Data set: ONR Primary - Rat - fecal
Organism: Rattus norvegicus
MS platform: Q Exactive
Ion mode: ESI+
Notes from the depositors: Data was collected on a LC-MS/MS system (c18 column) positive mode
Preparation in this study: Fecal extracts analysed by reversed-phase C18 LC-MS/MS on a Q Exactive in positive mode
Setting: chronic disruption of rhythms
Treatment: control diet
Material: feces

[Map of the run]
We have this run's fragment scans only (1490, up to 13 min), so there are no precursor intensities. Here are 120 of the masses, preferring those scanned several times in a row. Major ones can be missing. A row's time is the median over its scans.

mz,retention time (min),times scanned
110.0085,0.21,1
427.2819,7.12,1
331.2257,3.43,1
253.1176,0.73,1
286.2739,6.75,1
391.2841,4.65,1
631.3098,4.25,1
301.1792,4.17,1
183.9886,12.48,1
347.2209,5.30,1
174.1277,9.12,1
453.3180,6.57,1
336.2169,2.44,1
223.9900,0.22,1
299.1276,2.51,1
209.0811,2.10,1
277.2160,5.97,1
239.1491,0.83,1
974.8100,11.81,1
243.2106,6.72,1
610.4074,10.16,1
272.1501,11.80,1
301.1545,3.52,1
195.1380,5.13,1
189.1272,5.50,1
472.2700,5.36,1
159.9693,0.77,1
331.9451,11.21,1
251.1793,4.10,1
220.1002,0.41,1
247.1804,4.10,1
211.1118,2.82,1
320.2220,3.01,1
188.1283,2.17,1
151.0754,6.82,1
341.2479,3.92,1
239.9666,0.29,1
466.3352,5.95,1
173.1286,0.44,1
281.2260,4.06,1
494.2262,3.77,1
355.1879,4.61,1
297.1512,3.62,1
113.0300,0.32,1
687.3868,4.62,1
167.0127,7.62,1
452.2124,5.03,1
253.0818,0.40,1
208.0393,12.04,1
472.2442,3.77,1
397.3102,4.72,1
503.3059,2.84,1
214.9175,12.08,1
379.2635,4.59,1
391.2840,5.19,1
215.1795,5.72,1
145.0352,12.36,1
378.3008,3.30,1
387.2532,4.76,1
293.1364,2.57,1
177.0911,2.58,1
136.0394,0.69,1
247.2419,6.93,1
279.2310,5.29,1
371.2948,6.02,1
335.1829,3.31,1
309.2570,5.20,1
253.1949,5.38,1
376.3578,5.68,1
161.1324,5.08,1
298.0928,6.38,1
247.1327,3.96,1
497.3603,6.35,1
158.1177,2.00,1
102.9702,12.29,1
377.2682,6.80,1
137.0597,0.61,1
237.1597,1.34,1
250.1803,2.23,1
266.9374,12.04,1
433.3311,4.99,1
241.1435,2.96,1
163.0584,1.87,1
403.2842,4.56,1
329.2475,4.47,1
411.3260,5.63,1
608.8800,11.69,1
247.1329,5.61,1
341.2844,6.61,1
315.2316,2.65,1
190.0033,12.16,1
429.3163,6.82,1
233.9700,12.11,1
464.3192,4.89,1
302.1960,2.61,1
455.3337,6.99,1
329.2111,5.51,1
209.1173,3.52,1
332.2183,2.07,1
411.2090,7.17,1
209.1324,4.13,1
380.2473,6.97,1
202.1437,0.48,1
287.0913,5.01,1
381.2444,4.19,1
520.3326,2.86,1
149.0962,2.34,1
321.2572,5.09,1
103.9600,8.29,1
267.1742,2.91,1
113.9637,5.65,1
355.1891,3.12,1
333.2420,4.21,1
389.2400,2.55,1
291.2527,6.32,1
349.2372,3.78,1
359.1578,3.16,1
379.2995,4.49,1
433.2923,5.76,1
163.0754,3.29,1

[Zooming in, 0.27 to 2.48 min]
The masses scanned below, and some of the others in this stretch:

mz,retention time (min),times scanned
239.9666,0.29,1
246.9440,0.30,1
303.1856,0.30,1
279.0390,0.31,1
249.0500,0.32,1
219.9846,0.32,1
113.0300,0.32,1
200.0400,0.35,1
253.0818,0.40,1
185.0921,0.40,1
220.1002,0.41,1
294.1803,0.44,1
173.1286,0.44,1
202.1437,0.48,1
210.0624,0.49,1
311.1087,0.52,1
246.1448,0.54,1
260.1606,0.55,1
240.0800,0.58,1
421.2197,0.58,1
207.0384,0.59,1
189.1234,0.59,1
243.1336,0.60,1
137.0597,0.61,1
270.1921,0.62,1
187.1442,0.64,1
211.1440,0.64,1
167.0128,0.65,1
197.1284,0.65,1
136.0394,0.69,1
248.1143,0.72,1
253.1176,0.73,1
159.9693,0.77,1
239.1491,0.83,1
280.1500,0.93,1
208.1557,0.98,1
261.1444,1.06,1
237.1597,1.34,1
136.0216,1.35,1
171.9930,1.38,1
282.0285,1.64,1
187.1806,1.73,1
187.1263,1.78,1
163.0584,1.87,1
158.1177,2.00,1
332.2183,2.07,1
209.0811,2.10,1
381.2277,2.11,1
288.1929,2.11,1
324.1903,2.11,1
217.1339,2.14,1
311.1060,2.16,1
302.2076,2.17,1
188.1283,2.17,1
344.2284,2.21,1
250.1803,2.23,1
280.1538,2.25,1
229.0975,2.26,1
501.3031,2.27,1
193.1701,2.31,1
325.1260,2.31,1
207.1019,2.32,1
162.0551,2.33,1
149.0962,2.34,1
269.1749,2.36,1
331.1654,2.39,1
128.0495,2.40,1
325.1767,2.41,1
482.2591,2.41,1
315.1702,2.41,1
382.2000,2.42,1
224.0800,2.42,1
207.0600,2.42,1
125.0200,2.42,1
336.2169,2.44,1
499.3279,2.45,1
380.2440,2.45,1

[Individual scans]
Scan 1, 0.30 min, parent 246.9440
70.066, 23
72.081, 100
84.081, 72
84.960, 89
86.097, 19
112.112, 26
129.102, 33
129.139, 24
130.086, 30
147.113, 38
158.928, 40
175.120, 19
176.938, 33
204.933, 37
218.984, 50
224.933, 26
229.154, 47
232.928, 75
Likely inorganic or metal-containing ion. This scan alone may not settle the call. Confidence 0.78.

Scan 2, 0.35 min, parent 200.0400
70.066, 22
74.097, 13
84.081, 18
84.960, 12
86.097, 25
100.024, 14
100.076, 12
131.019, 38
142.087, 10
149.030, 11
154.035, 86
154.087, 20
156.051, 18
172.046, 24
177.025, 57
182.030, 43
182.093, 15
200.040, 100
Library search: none. Formula: undetermined. Losses from the precursor: H2O to 182.030, CO to 172.046, CO2 to 156.051, CH2O2 to 154.035.

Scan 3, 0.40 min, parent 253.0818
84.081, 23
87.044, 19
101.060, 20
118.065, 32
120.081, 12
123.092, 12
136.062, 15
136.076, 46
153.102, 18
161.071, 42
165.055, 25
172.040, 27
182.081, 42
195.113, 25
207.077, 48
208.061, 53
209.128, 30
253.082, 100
Likely formula C11H12N2O5 ([M+H]+, ion C11H13N2O5+). Confidence 0.83.
Ranked candidates for C11H12N2O5 [M+H]+:
NC(=O)C(=O)NC(Cc1ccc(O)cc1)C(=O)O (in silico) 13%
something else 87%
Peak formulas, by exact mass:
84.081 C5H10N+
87.044 C4H7O2+
101.060 C5H9O2+
118.065 C8H8N+
120.081 C8H10N+
123.092 C7H11N2+
136.076 C8H10NO+
153.102 C8H13N2O+ (loss of C3O4)
161.071 C9H9N2O+ (loss of C2H4O4)
165.055 C9H9O3+ (loss of C2H4N2O2)
172.040 C10H6NO2+
182.081 C9H12NO3+ (loss of C2HNO2)
207.077 C10H11N2O3+ (loss of CH2O2)
208.061 C10H10NO4+ (loss of CH3NO)
253.082 C11H13N2O5+ (precursor)

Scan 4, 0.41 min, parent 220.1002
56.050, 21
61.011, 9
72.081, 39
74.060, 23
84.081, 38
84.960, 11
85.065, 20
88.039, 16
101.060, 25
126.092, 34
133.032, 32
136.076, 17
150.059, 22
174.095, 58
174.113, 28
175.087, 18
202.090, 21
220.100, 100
Likely formula C9H17NO3S ([M+H]+, ion C9H18NO3S+). Confidence 0.94. Class: Carboxylic acids and derivatives.
Peak formulas, by exact mass:
56.050 C3H6N+
61.011 C2H5S+
72.081 C4H10N+
74.060 C3H8NO+
84.081 C5H10N+
85.065 C5H9O+
88.039 C3H6NO2+
101.060 C5H9O2+
126.092 C7H12NO+ (loss of C2H6O2S)
133.032 C5H9O2S+ (loss of C4H9NO)
136.076 C8H10NO+
150.059 C5H12NO2S+ (loss of C4H6O)
174.095 C8H16NOS+ (loss of CH2O2)
174.113 C8H16NO3+ (loss of CH2S)
202.090 C9H16NO2S+ (loss of H2O)
220.100 C9H18NO3S+ (precursor)

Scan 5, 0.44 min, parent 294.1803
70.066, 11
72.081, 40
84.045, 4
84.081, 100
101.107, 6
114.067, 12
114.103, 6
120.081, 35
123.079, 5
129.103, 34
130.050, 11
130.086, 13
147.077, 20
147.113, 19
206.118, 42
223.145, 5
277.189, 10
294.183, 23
Ion formula C15H24N3O3+; adduct and structure open. Confidence 0.99. Class: Carboxylic acids and derivatives.
Peak formulas, by exact mass:
70.066 C4H8N+
72.081 C4H10N+
84.045 C4H6NO+
84.081 C5H10N+
101.107 C5H13N2+
114.067 C4H8N3O+
114.103 C5H12N3+
120.081 C8H10N+
129.103 C6H13N2O+
130.050 C5H8NO3+
130.086 C6H12NO2+
147.077 C5H11N2O3+
147.113 C6H15N2O2+
206.118 C12H16NO2+ (loss of C3H8N2O)
223.145 C12H19N2O2+ (loss of C3H5NO)
294.183 C15H24N3O3+ (precursor)

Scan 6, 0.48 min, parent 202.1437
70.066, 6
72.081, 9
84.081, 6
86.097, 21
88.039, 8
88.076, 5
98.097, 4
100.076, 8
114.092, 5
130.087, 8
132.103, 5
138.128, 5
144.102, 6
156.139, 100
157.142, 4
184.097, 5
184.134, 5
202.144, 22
Likely formula C10H19NO3 ([M+H]+, ion C10H20NO3+). Confidence 0.88. Class: Carboxylic acids and derivatives.
Peak formulas, by exact mass:
70.066 C4H8N+
72.081 C4H10N+
84.081 C5H10N+
86.097 C5H12N+
88.039 C3H6NO2+
88.076 C4H10NO+
100.076 C5H10NO+
114.092 C6H12NO+ (loss of C4H8O2)
130.087 C6H12NO2+ (loss of C4H8O)
132.103 C6H14NO2+ (loss of C4H6O)
138.128 C9H16N+ (loss of CH2O2 + H2O)
144.102 C7H14NO2+ (loss of C3H6O)
156.139 C9H18NO+ (loss of CH2O2)
184.134 C10H18NO2+ (loss of H2O)
202.144 C10H20NO3+ (precursor)

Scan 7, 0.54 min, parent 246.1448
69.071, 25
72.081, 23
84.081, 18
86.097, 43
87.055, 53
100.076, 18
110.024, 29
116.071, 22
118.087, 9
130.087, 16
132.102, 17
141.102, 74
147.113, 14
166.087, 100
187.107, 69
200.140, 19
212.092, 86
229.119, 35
Likely formula C10H19N3O4 ([M+H]+, ion C10H20N3O4+). Confidence 0.99. Class: Carboxylic acids and derivatives.
Ranked candidates for C10H19N3O4 [M+H]+:
Asparaginyl-Isoleucine, CCC(C)C(NC(=O)C(N)CC(N)=O)C(=O)O 11%
Asn-Leu, CC(C)CC(NC(=O)C(N)CC(N)=O)C(=O)O 5%
something else 84%
Peak formulas, by exact mass:
69.071 C5H9+
72.081 C4H10N+
84.081 C5H10N+
86.097 C5H12N+
87.055 C3H7N2O+
100.076 C5H10NO+
110.024 C5H4NO2+
116.071 C5H10NO2+
118.087 C5H12NO2+
130.087 C6H12NO2+
132.102 C6H14NO2+
141.102 C7H13N2O+
147.113 C6H15N2O2+ (loss of C4H5NO2)
166.087 C9H12NO2+
187.107 C8H15N2O3+ (loss of C2H5NO)
200.140 C9H18N3O2+ (loss of CH2O2)
229.119 C10H17N2O4+ (loss of NH3)

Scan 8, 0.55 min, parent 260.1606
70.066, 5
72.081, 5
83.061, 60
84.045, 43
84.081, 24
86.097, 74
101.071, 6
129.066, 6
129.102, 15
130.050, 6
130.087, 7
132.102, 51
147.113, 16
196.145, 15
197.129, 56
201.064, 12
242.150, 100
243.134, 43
Likely formula C11H21N3O4 ([M+H]+, ion C11H22N3O4+). Confidence 0.96. Class: Carboxylic acids and derivatives.
Ranked candidates for C11H21N3O4 [M+H]+:
Gln-Ile, CCC(C)C(NC(=O)C(N)CCC(N)=O)C(=O)O 10%
Gln-Leu, CC(C)CC(NC(=O)C(N)CCC(N)=O)C(=O)O 6%
something else 84%
Peak formulas, by exact mass:
70.066 C4H8N+
72.081 C4H10N+
83.061 C4H7N2+
84.045 C4H6NO+
84.081 C5H10N+
86.097 C5H12N+
101.071 C4H9N2O+
129.066 C5H9N2O2+
129.102 C6H13N2O+
130.050 C5H8NO3+
130.087 C6H12NO2+
132.102 C6H14NO2+
147.113 C6H15N2O2+
196.145 C10H18N3O+ (loss of CH2O2 + H2O)
197.129 C10H17N2O2+ (loss of CH5NO2)
242.150 C11H20N3O3+ (loss of H2O)
243.134 C11H19N2O4+ (loss of NH3)

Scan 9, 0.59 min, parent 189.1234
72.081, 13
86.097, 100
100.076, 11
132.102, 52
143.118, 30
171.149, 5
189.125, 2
Likely formula C8H16N2O3 ([M+H]+, ion C8H17N2O3+). Confidence 0.95. Class: Carboxylic acids and derivatives.
Ranked candidates for C8H16N2O3 [M+H]+:
Gly-Ile, CCC(C)C(NC(=O)CN)C(=O)O 15%
Gly-Leu, CC(C)CC(NC(=O)CN)C(=O)O 12%
something else 73%
Peak formulas, by exact mass:
72.081 C4H10N+
86.097 C5H12N+
100.076 C5H10NO+ (loss of C3H7NO2)
132.102 C6H14NO2+ (loss of C2H3NO)
143.118 C7H15N2O+ (loss of CH2O2)
189.125 C8H17N2O3+ (precursor)

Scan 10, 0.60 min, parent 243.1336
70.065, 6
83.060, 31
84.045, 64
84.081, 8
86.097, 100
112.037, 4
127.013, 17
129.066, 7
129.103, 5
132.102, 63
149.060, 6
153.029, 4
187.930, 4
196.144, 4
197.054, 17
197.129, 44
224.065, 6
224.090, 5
Comes out with scan 8, and the two masses fit one molecule, C11H21N3O4, as [M+H]+ there and [M+H-NH3]+ here. That would make the ion C11H19N2O4+.
Peak formulas, by exact mass:
70.065 C4H8N+
83.060 C4H7N2+
84.045 C4H6NO+
84.081 C5H10N+
86.097 C5H12N+
129.066 C5H9N2O2+
129.103 C6H13N2O+
132.102 C6H14NO2+
149.060 C9H9O2+
197.129 C10H17N2O2+ (loss of CH2O2)

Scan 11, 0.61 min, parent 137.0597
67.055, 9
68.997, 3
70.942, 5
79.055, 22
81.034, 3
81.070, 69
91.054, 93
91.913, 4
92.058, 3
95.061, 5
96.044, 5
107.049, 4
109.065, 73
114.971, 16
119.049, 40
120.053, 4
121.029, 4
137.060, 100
Ion formula C8H9O2+; adduct and structure open. Confidence 1.00.
Peak formulas, by exact mass:
67.055 C5H7+ (loss of C3H2O2)
79.055 C6H7+ (loss of C2H2O2)
81.070 C6H9+ (loss of C2O2)
91.054 C7H7+ (loss of CH2O2)
107.049 C7H7O+ (loss of CH2O)
109.065 C7H9O+ (loss of CO)
119.049 C8H7O+ (loss of H2O)
121.029 C7H5O2+ (loss of CH4)
137.060 C8H9O2+ (precursor)

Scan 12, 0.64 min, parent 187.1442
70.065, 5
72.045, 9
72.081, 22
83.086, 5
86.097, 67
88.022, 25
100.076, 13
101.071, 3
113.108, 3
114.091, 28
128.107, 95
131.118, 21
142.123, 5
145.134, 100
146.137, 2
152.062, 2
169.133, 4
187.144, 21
N-(5-acetamidopentyl)acetamide, C9H18N2O2, [M+H]+, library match (level 2). SMILES CC(=O)NCCCCCNC(C)=O. Belongs to Carboxylic acids and derivatives.
Peak formulas, by exact mass:
72.045 C3H6NO+
72.081 C4H10N+
86.097 C5H12N+
100.076 C5H10NO+ (loss of C4H9NO)
113.108 C6H13N2+ (loss of C3H6O2)
114.091 C6H12NO+ (loss of C3H7NO)
128.107 C7H14NO+ (loss of C2H5NO)
131.118 C6H15N2O+ (loss of C3H4O)
145.134 C7H17N2O+ (loss of C2H2O)
169.133 C9H17N2O+ (loss of H2O)
187.144 C9H19N2O2+ (precursor)

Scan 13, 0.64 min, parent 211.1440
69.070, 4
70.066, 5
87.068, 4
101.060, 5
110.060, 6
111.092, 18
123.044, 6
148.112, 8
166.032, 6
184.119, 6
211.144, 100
Ion formula C11H19N2O2+; adduct and structure open. Confidence 0.98.
Peak formulas, by exact mass:
69.070 C5H9+
70.066 C4H8N+
101.060 C5H9O2+
110.060 C6H8NO+
111.092 C6H11N2+
123.044 C7H7O2+ (loss of C4H12N2)
148.112 C10H14N+ (loss of CH5NO2)
211.144 C11H19N2O2+ (precursor)

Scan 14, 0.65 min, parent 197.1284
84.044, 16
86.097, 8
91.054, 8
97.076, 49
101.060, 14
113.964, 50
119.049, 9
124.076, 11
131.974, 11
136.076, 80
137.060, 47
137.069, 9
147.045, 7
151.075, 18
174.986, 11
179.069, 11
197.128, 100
Ion formula C10H17N2O2+; adduct and structure open. Confidence 0.98.
Peak formulas, by exact mass:
84.044 C4H6NO+
86.097 C5H12N+
91.054 C7H7+
97.076 C5H9N2+
101.060 C5H9O2+ (loss of C5H8N2)
119.049 C8H7O+
124.076 C7H10NO+ (loss of C3H7NO)
136.076 C8H10NO+ (loss of C2H7NO)
137.060 C8H9O2+ (loss of C2H8N2)
151.075 C9H11O2+ (loss of CH6N2)
197.128 C10H17N2O2+ (precursor)

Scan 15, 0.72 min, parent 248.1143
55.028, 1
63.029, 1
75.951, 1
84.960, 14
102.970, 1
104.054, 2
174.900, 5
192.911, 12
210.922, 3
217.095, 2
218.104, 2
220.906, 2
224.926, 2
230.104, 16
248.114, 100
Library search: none. Formula: undetermined. Losses from the precursor: H2O to 230.104, CH2O to 218.104.

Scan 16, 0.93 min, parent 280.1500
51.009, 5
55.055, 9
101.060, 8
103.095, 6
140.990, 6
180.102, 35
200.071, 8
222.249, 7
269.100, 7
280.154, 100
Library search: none. Formula: undetermined. Fragments with one fitting formula: 101.060 C5H9O2+, 55.055 C4H7+.

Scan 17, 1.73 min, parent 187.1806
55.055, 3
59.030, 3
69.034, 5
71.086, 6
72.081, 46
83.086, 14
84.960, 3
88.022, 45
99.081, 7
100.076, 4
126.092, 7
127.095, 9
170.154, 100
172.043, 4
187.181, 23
Likely formula C10H22N2O ([M+H]+, ion C10H23N2O+). Confidence 0.97. Class: Carboximidic acids and derivatives.
Ranked candidates for C10H22N2O [M+H]+:
N-(4-aminobutyl)-2,3-dimethylbutanamide, CC(C)C(C)C(=O)NCCCCN 8%
N-(4-aminobutyl)-3-methylpentanamide, CCC(C)CC(=O)NCCCCN (in silico) 6%
putrescine-C6:0, CCCCCC(=O)NCCCCN (in silico) 3%
something else 83%
Peak formulas, by exact mass:
69.034 C4H5O+
71.086 C5H11+
72.081 C4H10N+
83.086 C6H11+
99.081 C6H11O+ (loss of C4H12N2)
100.076 C5H10NO+ (loss of C5H13N)
170.154 C10H20NO+ (loss of NH3)
187.181 C10H23N2O+ (precursor)

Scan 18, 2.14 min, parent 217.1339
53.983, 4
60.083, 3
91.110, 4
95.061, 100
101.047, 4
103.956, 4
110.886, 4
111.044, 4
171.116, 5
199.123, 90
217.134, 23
Likely formula C13H16N2O ([M+H]+, ion C13H17N2O+). Confidence 0.88.
Ranked candidates for C13H16N2O [M+H]+:
[3-[1-(1H-imidazol-5-yl)ethyl]-2-methylphenyl]methanol, Cc1c(CO)cccc1C(C)c1cnc[nH]1 17%
something else 83%
Peak formulas, by exact mass:
95.061 C5H7N2+
199.123 C13H15N2+ (loss of H2O)
217.134 C13H17N2O+ (precursor)

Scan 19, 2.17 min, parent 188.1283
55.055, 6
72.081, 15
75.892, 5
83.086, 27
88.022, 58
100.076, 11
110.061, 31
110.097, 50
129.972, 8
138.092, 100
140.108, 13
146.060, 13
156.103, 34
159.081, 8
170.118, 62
Likely formula C9H17NO3 ([M+H]+, ion C9H18NO3+). Confidence 0.81.
Peak formulas, by exact mass:
55.055 C4H7+
72.081 C4H10N+
83.086 C6H11+
100.076 C5H10NO+ (loss of C4H8O2)
110.061 C6H8NO+
110.097 C7H12N+ (loss of C2H6O3)
138.092 C8H12NO+
140.108 C8H14NO+ (loss of CH4O2)
156.103 C8H14NO2+ (loss of CH4O)
170.118 C9H16NO2+ (loss of H2O)

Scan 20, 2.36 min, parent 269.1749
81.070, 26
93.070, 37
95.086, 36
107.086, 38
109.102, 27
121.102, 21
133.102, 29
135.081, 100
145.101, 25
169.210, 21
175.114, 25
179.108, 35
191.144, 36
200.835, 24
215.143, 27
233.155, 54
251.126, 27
Ion formula C15H25O4+; adduct and structure open. Confidence 0.98.
Ranked candidates for C15H24O4 [M+H]+:
CC1CCC2C(C)COC3OC4(C)CCC1C32OO4 13%
Deoxydihydro-artemisinin, CC1CCC2C(C)C(O)OC3OC4(C)CCC1C32O4 6%
CC1CCC2C(C)(C)OC3OC4(C)CCC1C32OO4 6%
CC1COC2OC3(C)OC24C1CCC(C)C4CC3O 4%
something else 71%
Peak formulas, by exact mass:
81.070 C6H9+
93.070 C7H9+
95.086 C7H11+
107.086 C8H11+
109.102 C8H13+
121.102 C9H13+
133.102 C10H13+
135.081 C9H11O+
145.101 C11H13+
191.144 C13H19O+ (loss of C2H6O3)
215.143 C15H19O+ (loss of 3 H2O)

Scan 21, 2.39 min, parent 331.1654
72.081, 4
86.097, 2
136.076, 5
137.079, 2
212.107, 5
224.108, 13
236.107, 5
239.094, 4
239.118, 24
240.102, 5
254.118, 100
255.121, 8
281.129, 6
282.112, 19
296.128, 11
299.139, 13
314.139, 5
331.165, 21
Likely formula C18H22N2O4 ([M+H]+, ion C18H23N2O4+). Confidence 0.81.
Peak formulas, by exact mass:
72.081 C4H10N+
136.076 C8H10NO+
212.107 C14H14NO+
224.108 C15H14NO+
236.107 C16H14NO+
239.118 C15H15N2O+ (loss of C3H8O3)
240.102 C15H14NO2+ (loss of C3H9NO2)
254.118 C16H16NO2+ (loss of C2H7NO2)
281.129 C17H17N2O2+
282.112 C17H16NO3+
296.128 C18H18NO3+ (loss of H2O + NH3)
299.139 C17H19N2O3+ (loss of CH4O)
314.139 C18H20NO4+ (loss of NH3)
331.165 C18H23N2O4+ (precursor)

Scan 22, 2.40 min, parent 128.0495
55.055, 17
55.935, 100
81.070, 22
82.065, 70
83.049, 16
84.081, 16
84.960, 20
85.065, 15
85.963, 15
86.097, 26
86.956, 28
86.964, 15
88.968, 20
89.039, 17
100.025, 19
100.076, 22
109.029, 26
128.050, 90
Best ion formula, uncertain: C9H6N+. Another ion of the same compound would help confirm this.

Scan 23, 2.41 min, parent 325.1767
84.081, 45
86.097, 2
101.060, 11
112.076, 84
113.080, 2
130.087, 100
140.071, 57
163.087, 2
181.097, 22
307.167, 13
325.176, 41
Best ion formula, uncertain: C16H25N2O5+. Confidence 0.63.
Peak formulas, by exact mass:
84.081 C5H10N+
101.060 C5H9O2+
112.076 C6H10NO+
130.087 C6H12NO2+
140.071 C7H10NO2+
181.097 C9H13N2O2+
307.167 C16H23N2O4+ (loss of H2O)
325.176 C16H25N2O5+ (precursor)

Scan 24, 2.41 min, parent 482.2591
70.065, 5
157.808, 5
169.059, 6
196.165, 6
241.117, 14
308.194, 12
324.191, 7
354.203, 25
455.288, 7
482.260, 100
Likely formula C20H37N5O7 ([M+Na]+, ion C20H37N5NaO7+). This scan alone may not settle the call. Confidence 0.89.
Peak formulas, by exact mass:
70.065 C4H8N+
241.117 C9H18N2NaO4+
324.191 C14H27N3NaO4+
354.203 C17H28N3O5+
482.260 C20H37N5NaO7+ (precursor)

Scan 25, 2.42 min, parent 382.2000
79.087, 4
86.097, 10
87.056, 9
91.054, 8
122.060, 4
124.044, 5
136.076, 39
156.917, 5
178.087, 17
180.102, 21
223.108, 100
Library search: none. Formula: undetermined. Fragments with one fitting formula: 136.076 C8H10NO+, 91.054 C7H7+, 87.056 C3H7N2O+, 86.097 C5H12N+. Often a marker: 136.076 (tyrosine immonium); isomers are possible.

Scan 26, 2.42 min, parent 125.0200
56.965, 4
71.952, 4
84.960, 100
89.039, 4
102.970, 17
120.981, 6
Likely inorganic or metal-containing ion. Confidence 0.80.

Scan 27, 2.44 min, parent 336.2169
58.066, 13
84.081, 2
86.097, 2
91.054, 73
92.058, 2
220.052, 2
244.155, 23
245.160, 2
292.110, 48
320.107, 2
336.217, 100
Best ion formula, uncertain: C19H30NO4+. Confidence 0.74.
Peak formulas, by exact mass:
58.066 C3H8N+
91.054 C7H7+
244.155 C12H22NO4+ (loss of C7H8)
336.217 C19H30NO4+ (precursor)

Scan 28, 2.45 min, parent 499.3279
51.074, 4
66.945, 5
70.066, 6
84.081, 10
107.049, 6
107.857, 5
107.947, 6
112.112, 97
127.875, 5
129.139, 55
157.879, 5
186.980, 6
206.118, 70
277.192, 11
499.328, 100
[M+H]+ of C28H42N4O4; a weak lead is O=C(CCc1ccccc1O)NCCCNCCCCNCCCNC(=O)CCc1ccccc1O or something close to it. Confidence 0.51. Class: Phenols.
Ranked candidates for C28H42N4O4 [M+H]+:
O=C(CCc1ccccc1O)NCCCNCCCCNCCCNC(=O)CCc1ccccc1O 17%
NCCCNCCCCN(CCCNC(=O)CCc1ccc(O)cc1)C(=O)CCc1ccc(O)cc1 (in silico) 7%
O=C(CCc1ccc(O)cc1)NCCCNCCCCNCCCNC(=O)CCc1ccc(O)cc1 4%
something else 72%
Peak formulas, by exact mass:
70.066 C4H8N+
84.081 C5H10N+
107.049 C7H7O+
112.112 C7H14N+
129.139 C7H17N2+
206.118 C12H16NO2+
277.192 C16H25N2O2+
499.328 C28H43N4O4+ (precursor)

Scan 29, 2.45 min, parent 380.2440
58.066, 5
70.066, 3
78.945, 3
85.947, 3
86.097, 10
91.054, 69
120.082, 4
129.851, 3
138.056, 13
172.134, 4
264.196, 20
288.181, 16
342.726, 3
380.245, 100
Best ion formula, uncertain: C21H34NO5+. Confidence 0.79.
Peak formulas, by exact mass:
58.066 C3H8N+
70.066 C4H8N+
86.097 C5H12N+
91.054 C7H7+
120.082 C8H10N+
138.056 C7H8NO2+
172.134 C9H18NO2+
264.196 C16H26NO2+
288.181 C14H26NO5+ (loss of C7H8)
380.245 C21H34NO5+ (precursor)

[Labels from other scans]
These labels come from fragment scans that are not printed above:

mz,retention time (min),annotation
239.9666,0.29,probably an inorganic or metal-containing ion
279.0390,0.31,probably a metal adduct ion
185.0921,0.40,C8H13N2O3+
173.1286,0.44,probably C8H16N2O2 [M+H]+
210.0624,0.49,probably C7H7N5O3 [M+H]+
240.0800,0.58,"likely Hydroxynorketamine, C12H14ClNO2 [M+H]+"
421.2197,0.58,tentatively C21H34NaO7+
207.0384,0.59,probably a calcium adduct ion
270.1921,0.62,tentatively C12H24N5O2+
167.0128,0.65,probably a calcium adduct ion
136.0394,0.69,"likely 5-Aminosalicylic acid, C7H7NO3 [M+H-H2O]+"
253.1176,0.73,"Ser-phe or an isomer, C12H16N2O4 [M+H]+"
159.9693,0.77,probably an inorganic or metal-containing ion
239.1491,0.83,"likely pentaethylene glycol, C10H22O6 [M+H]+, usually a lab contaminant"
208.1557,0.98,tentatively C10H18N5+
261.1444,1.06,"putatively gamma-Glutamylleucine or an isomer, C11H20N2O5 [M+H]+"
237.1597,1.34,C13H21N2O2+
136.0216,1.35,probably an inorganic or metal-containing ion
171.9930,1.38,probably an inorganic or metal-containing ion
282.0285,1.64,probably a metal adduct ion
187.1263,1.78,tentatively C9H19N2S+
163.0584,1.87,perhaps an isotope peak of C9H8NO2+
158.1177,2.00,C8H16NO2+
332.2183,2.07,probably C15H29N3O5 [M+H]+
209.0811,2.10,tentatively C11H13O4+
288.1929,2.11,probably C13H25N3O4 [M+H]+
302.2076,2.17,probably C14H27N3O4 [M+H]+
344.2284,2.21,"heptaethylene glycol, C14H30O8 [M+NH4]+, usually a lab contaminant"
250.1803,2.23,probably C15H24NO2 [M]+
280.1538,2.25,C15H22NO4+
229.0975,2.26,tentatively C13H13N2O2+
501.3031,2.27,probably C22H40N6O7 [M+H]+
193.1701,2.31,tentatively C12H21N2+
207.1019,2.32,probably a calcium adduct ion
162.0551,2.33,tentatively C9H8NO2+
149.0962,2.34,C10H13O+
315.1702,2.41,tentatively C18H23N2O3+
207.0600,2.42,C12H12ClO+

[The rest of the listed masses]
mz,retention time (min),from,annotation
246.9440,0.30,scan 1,probably an inorganic or metal-containing ion
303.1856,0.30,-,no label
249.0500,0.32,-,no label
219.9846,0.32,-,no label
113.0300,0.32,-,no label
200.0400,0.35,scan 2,no label
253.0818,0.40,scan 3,probably C11H12N2O5 [M+H]+
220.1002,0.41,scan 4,probably C9H17NO3S [M+H]+
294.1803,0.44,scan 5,C15H24N3O3+
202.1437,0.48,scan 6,probably C10H19NO3 [M+H]+
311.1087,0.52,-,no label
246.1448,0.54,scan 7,probably C10H19N3O4 [M+H]+
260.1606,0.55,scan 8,probably C11H21N3O4 [M+H]+
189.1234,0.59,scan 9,probably C8H16N2O3 [M+H]+
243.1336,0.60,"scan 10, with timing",probably [M+H-NH3]+ of the molecule that gives 260.1606 (C11H21N3O4)
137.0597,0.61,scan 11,C8H9O2+
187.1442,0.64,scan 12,"putatively N-(5-acetamidopentyl)acetamide, C9H18N2O2 [M+H]+"
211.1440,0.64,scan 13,C11H19N2O2+
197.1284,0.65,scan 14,C10H17N2O2+
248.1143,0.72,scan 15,no label
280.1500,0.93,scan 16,no label
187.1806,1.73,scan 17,probably C10H22N2O [M+H]+
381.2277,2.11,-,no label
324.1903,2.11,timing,probably [M+Na]+ of the molecule that gives 302.2076 (C14H27N3O4)
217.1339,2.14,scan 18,probably C13H16N2O [M+H]+
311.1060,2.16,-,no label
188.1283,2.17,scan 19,probably C9H17NO3 [M+H]+
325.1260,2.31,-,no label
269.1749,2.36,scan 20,C15H25O4+
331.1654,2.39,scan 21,probably C18H22N2O4 [M+H]+
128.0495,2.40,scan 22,tentatively C9H6N+
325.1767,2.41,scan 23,tentatively C16H25N2O5+
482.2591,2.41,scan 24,probably C20H37N5O7 [M+Na]+
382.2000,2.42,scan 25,no label
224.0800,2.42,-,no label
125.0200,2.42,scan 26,probably an inorganic or metal-containing ion
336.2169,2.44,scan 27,tentatively C19H30NO4+
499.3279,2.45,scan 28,"tentatively O=C(CCc1ccccc1O)NCCCNCCCCNCCCNC(=O)CCc1ccccc1O or an isomer, C28H42N4O4 [M+H]+"
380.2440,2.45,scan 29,tentatively C21H34NO5+

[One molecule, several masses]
- At 0.55 min, 2 masses probably come from one molecule, C11H21N3O4: 260.1606 [M+H]+ and 243.1336 [M+H-NH3]+.
- At 2.17 min, 2 masses probably come from one molecule, C14H27N3O4: 302.2076 [M+H]+ and 324.1903 [M+Na]+.